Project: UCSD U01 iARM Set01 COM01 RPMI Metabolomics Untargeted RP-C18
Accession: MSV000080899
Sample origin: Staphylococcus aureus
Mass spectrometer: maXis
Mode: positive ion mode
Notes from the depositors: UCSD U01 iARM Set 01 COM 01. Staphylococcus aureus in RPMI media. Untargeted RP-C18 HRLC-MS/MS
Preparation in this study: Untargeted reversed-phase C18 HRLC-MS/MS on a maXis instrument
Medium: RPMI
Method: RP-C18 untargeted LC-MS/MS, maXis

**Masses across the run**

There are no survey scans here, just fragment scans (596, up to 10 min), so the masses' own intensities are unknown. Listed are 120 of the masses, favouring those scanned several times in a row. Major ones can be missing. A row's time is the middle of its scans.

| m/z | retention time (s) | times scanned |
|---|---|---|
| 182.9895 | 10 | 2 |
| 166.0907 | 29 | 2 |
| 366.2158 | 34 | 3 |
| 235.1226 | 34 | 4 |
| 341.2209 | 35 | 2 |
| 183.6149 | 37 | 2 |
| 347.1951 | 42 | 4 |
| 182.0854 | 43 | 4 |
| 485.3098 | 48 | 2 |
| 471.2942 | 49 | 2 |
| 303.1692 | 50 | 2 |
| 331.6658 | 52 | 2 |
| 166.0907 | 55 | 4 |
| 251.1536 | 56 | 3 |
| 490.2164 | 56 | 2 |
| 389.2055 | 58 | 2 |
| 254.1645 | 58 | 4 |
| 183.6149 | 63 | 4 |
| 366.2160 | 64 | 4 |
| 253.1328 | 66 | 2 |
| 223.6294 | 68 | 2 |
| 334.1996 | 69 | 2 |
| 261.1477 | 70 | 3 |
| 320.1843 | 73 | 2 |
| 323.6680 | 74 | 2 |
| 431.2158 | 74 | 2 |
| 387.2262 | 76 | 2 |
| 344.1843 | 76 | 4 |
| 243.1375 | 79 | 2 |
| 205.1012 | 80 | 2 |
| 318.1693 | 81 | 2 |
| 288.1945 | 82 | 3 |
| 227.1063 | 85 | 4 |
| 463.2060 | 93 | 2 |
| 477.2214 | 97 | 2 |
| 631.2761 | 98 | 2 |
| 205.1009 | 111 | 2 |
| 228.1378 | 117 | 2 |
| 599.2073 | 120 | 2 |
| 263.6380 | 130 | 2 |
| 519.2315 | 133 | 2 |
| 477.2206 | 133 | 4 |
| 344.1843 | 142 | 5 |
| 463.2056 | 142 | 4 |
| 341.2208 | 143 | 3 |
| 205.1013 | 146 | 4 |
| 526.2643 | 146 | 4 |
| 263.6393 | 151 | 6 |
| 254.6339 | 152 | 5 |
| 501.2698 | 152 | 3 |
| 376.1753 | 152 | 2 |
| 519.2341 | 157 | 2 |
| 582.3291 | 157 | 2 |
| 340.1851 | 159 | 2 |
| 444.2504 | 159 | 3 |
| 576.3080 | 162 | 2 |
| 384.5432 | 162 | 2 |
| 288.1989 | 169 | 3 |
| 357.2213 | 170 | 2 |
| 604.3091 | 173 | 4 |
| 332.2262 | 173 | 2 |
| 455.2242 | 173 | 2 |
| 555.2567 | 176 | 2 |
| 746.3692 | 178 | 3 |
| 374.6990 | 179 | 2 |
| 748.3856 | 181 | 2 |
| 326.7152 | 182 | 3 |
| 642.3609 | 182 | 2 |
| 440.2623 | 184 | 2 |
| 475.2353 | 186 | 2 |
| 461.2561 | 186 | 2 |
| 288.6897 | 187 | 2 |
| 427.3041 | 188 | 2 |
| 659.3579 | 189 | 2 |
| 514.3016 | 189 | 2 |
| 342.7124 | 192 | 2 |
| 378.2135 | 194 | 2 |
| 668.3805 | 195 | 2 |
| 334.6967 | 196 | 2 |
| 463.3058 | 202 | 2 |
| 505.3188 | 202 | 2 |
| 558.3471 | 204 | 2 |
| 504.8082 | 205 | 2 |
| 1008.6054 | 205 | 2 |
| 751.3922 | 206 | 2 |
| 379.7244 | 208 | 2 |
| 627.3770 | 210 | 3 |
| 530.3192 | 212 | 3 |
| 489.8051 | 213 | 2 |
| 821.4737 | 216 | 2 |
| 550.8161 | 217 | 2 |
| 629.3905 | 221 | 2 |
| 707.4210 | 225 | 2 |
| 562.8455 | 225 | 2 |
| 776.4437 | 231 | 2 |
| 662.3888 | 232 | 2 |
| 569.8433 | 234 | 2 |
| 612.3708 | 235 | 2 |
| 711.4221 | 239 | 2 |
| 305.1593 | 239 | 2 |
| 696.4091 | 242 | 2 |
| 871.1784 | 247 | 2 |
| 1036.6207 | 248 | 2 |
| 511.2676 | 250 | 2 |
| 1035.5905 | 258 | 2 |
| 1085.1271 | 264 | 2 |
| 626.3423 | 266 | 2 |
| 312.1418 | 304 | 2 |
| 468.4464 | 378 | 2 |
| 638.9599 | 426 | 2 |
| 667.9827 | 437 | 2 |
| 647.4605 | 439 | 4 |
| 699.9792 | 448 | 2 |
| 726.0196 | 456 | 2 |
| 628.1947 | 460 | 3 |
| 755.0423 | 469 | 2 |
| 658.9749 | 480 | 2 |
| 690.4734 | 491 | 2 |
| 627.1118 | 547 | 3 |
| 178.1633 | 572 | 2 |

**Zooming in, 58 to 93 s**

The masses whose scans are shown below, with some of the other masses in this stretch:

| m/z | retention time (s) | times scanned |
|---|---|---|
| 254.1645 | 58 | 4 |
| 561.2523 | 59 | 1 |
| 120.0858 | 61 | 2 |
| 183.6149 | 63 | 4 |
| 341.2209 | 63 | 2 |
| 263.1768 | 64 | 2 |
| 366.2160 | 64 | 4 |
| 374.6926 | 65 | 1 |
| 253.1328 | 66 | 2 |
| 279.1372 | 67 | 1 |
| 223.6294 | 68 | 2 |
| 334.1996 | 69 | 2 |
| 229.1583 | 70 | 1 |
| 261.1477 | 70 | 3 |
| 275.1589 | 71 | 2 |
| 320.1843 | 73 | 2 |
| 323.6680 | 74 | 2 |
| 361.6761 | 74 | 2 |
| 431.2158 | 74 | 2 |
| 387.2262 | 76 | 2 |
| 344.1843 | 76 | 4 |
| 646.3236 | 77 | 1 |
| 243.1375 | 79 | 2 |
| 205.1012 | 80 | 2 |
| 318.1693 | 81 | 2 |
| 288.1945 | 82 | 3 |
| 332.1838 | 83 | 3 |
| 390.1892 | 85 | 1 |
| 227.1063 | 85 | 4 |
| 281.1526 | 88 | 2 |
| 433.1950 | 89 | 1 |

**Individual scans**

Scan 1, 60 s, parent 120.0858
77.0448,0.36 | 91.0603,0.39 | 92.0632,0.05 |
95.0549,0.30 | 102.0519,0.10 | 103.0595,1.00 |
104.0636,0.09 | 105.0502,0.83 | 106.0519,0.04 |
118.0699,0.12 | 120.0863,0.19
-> Tentative composition C5H14NS+. The call may need more than this one scan. Some main peaks are unassigned, so the spectrum may be mixed.

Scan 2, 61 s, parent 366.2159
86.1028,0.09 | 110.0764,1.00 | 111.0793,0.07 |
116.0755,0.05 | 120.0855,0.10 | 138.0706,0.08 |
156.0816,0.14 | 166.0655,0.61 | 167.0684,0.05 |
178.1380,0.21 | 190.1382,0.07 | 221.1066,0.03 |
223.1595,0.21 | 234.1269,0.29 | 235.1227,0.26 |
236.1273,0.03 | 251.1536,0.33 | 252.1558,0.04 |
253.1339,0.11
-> Tentative composition C17H28N5O4+. The call may need more than this one scan.
Fragment ions:
m/z 156.0816 C11H10N+
m/z 166.0655 C12H8N+
m/z 235.1227 C16H15N2+
m/z 253.1339 C16H17N2O+
Ranked candidates for C17H27N5O4 [M+H]+:
CCC(C)C(NC(=O)C1CCCN1)C(=O)NC(Cc1cnc[nH]1)C(=O)O (0.11)
CC(C)CC(NC(=O)C1CCCN1)C(=O)NC(Cc1cnc[nH]1)C(=O)O (0.05)
something else (0.84)

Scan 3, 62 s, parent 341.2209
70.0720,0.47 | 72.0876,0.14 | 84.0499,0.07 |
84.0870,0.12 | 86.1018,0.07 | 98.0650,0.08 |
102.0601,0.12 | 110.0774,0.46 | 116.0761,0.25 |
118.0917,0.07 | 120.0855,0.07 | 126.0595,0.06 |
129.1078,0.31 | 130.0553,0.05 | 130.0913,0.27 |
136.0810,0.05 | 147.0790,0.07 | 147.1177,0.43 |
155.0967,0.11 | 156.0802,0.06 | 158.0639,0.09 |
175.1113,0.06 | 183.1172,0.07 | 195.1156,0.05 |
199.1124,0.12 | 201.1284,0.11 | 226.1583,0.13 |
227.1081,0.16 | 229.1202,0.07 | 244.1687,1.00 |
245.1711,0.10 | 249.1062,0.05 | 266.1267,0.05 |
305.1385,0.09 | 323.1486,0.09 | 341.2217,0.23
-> [M+H]+ of C16H28N4O4; probably prolylprolyllysine, NCCCCC(NC(=O)C1CCCN1C(=O)C1CCCN1)C(=O)O or a near isomer. Some main peaks are unassigned, so the spectrum may be mixed.

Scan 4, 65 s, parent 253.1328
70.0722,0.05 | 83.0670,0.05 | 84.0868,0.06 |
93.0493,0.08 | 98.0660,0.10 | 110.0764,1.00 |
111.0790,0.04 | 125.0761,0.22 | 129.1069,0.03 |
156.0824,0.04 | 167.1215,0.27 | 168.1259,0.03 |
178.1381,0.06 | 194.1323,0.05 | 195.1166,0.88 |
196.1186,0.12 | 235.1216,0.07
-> Tentative composition C11H17N4O3+. The call may need more than this one scan. Some main peaks are unassigned, so the spectrum may be mixed.

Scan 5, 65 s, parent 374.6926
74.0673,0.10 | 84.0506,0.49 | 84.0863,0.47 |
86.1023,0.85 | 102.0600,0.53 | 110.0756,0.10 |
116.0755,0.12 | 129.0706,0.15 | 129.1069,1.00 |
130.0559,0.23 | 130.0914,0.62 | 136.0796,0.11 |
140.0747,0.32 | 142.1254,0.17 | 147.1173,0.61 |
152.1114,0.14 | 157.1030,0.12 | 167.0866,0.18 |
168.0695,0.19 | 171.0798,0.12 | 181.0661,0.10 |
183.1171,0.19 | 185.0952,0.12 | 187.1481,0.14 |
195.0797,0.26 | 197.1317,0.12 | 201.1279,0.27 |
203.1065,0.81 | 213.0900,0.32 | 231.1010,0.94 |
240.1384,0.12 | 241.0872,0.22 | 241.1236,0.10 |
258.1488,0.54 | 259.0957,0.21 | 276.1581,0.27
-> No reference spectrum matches. No formula scored well.

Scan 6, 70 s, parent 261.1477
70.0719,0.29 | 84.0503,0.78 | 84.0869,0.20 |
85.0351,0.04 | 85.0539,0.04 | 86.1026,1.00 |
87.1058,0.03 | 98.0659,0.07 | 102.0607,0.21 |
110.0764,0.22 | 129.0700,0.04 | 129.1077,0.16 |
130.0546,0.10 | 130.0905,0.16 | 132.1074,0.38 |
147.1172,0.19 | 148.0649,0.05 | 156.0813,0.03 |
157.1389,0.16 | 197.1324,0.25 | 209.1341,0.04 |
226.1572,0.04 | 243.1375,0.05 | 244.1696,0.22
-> Tentative composition C11H21N2O5+. The call may need more than this one scan. Some main peaks are unassigned, so the spectrum may be mixed.

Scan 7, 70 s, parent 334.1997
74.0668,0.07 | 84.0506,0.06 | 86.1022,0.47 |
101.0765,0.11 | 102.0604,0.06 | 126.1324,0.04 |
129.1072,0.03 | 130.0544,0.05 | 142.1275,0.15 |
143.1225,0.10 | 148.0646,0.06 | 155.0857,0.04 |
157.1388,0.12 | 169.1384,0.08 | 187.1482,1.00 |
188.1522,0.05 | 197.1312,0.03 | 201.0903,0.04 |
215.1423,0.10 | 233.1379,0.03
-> C14H28N3O6+; most likely C14H27N3O6 as [M+H]+. No structure assigned. Some main peaks are unassigned, so the spectrum may be mixed.

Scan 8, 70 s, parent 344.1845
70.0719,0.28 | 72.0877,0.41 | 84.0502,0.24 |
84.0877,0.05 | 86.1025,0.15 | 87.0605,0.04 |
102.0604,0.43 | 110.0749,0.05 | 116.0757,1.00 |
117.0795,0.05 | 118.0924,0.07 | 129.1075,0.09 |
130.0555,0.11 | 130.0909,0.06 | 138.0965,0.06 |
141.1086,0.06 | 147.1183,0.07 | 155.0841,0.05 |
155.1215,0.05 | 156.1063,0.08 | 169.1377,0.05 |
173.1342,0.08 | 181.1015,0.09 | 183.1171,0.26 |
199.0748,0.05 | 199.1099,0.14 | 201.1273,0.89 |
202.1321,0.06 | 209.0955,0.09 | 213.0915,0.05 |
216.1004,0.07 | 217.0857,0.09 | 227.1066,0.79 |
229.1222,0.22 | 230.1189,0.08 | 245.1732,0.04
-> Tentative composition C15H26N3O6+. Some main peaks are unassigned, so the spectrum may be mixed.

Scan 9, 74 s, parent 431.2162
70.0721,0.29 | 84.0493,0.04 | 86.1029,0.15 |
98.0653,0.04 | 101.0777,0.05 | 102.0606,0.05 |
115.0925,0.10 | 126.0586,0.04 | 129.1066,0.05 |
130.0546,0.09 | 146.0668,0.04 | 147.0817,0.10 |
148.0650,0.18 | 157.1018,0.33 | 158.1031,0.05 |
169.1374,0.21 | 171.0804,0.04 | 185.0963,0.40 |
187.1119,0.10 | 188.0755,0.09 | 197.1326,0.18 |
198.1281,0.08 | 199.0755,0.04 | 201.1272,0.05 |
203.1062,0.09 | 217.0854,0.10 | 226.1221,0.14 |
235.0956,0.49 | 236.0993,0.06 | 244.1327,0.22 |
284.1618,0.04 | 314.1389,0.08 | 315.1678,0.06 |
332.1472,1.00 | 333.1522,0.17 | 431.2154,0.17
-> C18H31N4O8+; most likely C18H30N4O8 as [M+H]+. No structure assigned.
Fragment ions:
m/z 147.0817 C10H11O+
m/z 157.1018 C12H13+
m/z 185.0963 C13H13O+
m/z 187.1119 C13H15O+
m/z 197.1326 C15H17+
m/z 198.1281 C14H16N+
m/z 201.1272 C14H17O+
m/z 203.1062 C13H15O2+
m/z 217.0854 C13H13O3+
m/z 226.1221 C15H16NO+
m/z 244.1327 C15H18NO2+
m/z 284.1618 C13H22N3O4+ (loss of C5H9NO4)
m/z 315.1678 C13H23N4O5+ (loss of C5H8O3)
m/z 332.1472 C13H22N3O7+ (loss of C5H9NO)
m/z 431.2154 C18H31N4O8+ (precursor)
Ranked candidates for C18H30N4O8 [M+H]+:
CC(C)C(N)C(=O)N1CCCC1C(=O)NC(CO)C(=O)NC(CCC(=O)O)C(=O)O (in silico) (0.10)
something else (0.90)

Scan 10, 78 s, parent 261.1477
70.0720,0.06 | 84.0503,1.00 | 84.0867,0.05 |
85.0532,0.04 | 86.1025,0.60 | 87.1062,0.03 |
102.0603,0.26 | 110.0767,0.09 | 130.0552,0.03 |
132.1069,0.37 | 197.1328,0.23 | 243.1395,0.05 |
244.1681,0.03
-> Tentative composition C11H21N2O5+. The call may need more than this one scan. Some main peaks are unassigned, so the spectrum may be mixed.

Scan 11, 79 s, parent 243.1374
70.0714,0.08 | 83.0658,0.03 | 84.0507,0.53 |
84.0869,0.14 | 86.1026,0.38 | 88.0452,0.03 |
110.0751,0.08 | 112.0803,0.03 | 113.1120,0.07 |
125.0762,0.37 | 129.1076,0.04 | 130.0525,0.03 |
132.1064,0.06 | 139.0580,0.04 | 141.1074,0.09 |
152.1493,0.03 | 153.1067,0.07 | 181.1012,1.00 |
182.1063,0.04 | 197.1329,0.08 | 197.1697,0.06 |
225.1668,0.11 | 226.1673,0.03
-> Tentative composition C11H19N2O4+. The call may need more than this one scan. Some main peaks are unassigned, so the spectrum may be mixed.

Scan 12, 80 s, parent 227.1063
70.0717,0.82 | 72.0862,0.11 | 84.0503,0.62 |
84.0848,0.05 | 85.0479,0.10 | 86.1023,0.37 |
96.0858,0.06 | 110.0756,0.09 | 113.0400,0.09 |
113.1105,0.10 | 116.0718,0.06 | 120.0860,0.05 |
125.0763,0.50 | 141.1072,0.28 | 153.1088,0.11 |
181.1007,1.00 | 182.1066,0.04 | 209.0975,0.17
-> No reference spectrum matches. No formula scored well. Neutral losses: CH2O2 to 181.1007.

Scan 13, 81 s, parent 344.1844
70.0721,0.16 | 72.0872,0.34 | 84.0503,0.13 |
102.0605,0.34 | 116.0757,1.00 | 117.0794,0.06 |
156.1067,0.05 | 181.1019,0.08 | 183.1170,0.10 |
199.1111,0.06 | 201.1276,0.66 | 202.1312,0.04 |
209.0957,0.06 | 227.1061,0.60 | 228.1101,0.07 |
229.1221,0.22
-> Tentative composition C15H26N3O6+. Some main peaks are unassigned, so the spectrum may be mixed.

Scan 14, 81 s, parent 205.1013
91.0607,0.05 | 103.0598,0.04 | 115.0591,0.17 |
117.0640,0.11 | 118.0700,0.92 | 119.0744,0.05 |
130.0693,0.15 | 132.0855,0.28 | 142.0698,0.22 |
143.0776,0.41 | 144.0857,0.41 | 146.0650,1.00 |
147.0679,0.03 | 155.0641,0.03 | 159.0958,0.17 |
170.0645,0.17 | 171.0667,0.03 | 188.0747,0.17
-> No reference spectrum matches. Tentative formulas, best first: C8H17N2O2S+, score 0.89. Top candidate: [M+H]+ of C8H16N2O2S. Under C8H17N2O2S+: fragments: 188.0747 C8H14NO2S+, 170.0645 C8H12NOS+, 159.0958 C7H15N2S+, 146.0650 C6H12NOS+, 144.0857 C7H14NS+, 142.0698 C7H12NS+, 132.0855 C6H14NS+, 130.0693 C6H12NS+, 118.0700 C5H12NS+, 115.0591 C6H11S+. Neutral losses: NH3 to 188.0747, H2O + NH3 to 170.0645, CH2O2 to 159.0958, C2H5NO2 to 130.0693.

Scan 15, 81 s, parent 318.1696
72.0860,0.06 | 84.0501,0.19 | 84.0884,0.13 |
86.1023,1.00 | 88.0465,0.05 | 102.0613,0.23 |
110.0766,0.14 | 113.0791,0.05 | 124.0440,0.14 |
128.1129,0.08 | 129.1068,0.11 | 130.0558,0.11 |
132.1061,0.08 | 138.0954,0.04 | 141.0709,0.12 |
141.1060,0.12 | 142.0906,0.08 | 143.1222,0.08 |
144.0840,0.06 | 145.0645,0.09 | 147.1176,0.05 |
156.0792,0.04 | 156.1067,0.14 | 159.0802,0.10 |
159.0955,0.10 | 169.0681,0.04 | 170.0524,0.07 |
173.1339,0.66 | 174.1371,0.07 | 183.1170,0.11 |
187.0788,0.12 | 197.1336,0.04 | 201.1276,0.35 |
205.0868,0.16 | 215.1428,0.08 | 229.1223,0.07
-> Tentative composition C13H24N3O6+. The call may need more than this one scan. Some main peaks are unassigned, so the spectrum may be mixed.

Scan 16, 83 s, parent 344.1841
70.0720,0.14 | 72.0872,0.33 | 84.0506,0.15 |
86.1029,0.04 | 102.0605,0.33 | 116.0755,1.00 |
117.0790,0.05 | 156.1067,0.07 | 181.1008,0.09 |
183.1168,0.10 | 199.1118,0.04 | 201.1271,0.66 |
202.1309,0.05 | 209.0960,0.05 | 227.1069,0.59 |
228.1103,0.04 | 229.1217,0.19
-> Tentative composition C15H26N3O6+. Some main peaks are unassigned, so the spectrum may be mixed.

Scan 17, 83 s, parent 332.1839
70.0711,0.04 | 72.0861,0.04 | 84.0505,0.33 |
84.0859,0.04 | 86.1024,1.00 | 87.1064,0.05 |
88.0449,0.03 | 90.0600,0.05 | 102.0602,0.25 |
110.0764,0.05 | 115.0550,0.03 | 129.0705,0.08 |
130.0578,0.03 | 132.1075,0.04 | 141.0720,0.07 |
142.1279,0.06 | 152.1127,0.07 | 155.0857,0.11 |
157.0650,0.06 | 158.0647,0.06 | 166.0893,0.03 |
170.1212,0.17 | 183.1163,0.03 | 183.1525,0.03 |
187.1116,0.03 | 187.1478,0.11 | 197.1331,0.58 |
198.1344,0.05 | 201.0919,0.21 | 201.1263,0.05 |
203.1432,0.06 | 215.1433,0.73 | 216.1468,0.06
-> Tentative composition C14H26N3O6+. The call may need more than this one scan. Some main peaks are unassigned, so the spectrum may be mixed.

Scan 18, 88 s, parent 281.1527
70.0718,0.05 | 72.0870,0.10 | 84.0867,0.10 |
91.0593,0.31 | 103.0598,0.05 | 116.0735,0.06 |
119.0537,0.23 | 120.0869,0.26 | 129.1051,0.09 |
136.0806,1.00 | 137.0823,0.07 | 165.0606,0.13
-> C14H21N2O4+; most likely C14H20N2O4 as [M+H]+. No structure assigned. Some main peaks are unassigned, so the spectrum may be mixed.

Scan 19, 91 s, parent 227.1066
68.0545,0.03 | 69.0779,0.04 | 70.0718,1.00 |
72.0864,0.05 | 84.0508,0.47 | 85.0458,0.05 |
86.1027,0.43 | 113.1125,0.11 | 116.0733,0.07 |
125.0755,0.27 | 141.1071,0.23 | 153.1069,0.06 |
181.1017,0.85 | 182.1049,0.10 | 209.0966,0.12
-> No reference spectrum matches. No formula scored well. Neutral losses: H2O to 209.0966, CH2O2 to 181.1017, C3H2O3 to 141.1071.

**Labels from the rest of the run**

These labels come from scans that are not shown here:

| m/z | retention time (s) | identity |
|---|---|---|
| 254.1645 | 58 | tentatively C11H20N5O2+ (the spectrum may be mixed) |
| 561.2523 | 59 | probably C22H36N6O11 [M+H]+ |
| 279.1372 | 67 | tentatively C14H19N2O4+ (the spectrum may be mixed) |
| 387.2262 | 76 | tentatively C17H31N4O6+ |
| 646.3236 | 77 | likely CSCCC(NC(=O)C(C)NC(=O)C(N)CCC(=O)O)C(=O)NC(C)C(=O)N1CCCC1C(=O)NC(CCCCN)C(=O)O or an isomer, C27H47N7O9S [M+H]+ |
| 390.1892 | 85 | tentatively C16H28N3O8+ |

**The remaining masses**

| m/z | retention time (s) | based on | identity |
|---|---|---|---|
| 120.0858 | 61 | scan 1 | tentatively C5H14NS+ (the spectrum may be mixed) |
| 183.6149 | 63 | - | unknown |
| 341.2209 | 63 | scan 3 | likely prolylprolyllysine or an isomer, C16H28N4O4 [M+H]+ (the spectrum may be mixed) |
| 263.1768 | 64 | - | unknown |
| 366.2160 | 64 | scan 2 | tentatively C17H28N5O4+ |
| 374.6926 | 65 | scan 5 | unknown |
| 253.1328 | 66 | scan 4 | tentatively C11H17N4O3+ (the spectrum may be mixed) |
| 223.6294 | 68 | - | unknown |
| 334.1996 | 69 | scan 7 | probably C14H27N3O6 [M+H]+ (the spectrum may be mixed) |
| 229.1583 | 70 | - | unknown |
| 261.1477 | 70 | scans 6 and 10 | tentatively C11H21N2O5+ (the spectrum may be mixed) |
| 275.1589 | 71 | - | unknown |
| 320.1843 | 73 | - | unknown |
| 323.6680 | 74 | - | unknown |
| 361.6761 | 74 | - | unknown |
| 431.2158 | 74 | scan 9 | probably C18H30N4O8 [M+H]+ |
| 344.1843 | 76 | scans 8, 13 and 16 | tentatively C15H26N3O6+ (the spectrum may be mixed) |
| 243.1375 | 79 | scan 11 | tentatively C11H19N2O4+ (the spectrum may be mixed) |
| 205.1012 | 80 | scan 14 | unknown |
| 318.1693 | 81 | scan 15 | tentatively C13H24N3O6+ (the spectrum may be mixed) |
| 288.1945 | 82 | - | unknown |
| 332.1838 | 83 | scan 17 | tentatively C14H26N3O6+ (the spectrum may be mixed) |
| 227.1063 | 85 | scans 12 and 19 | unknown |
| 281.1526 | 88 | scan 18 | probably C14H20N2O4 [M+H]+ (the spectrum may be mixed) |
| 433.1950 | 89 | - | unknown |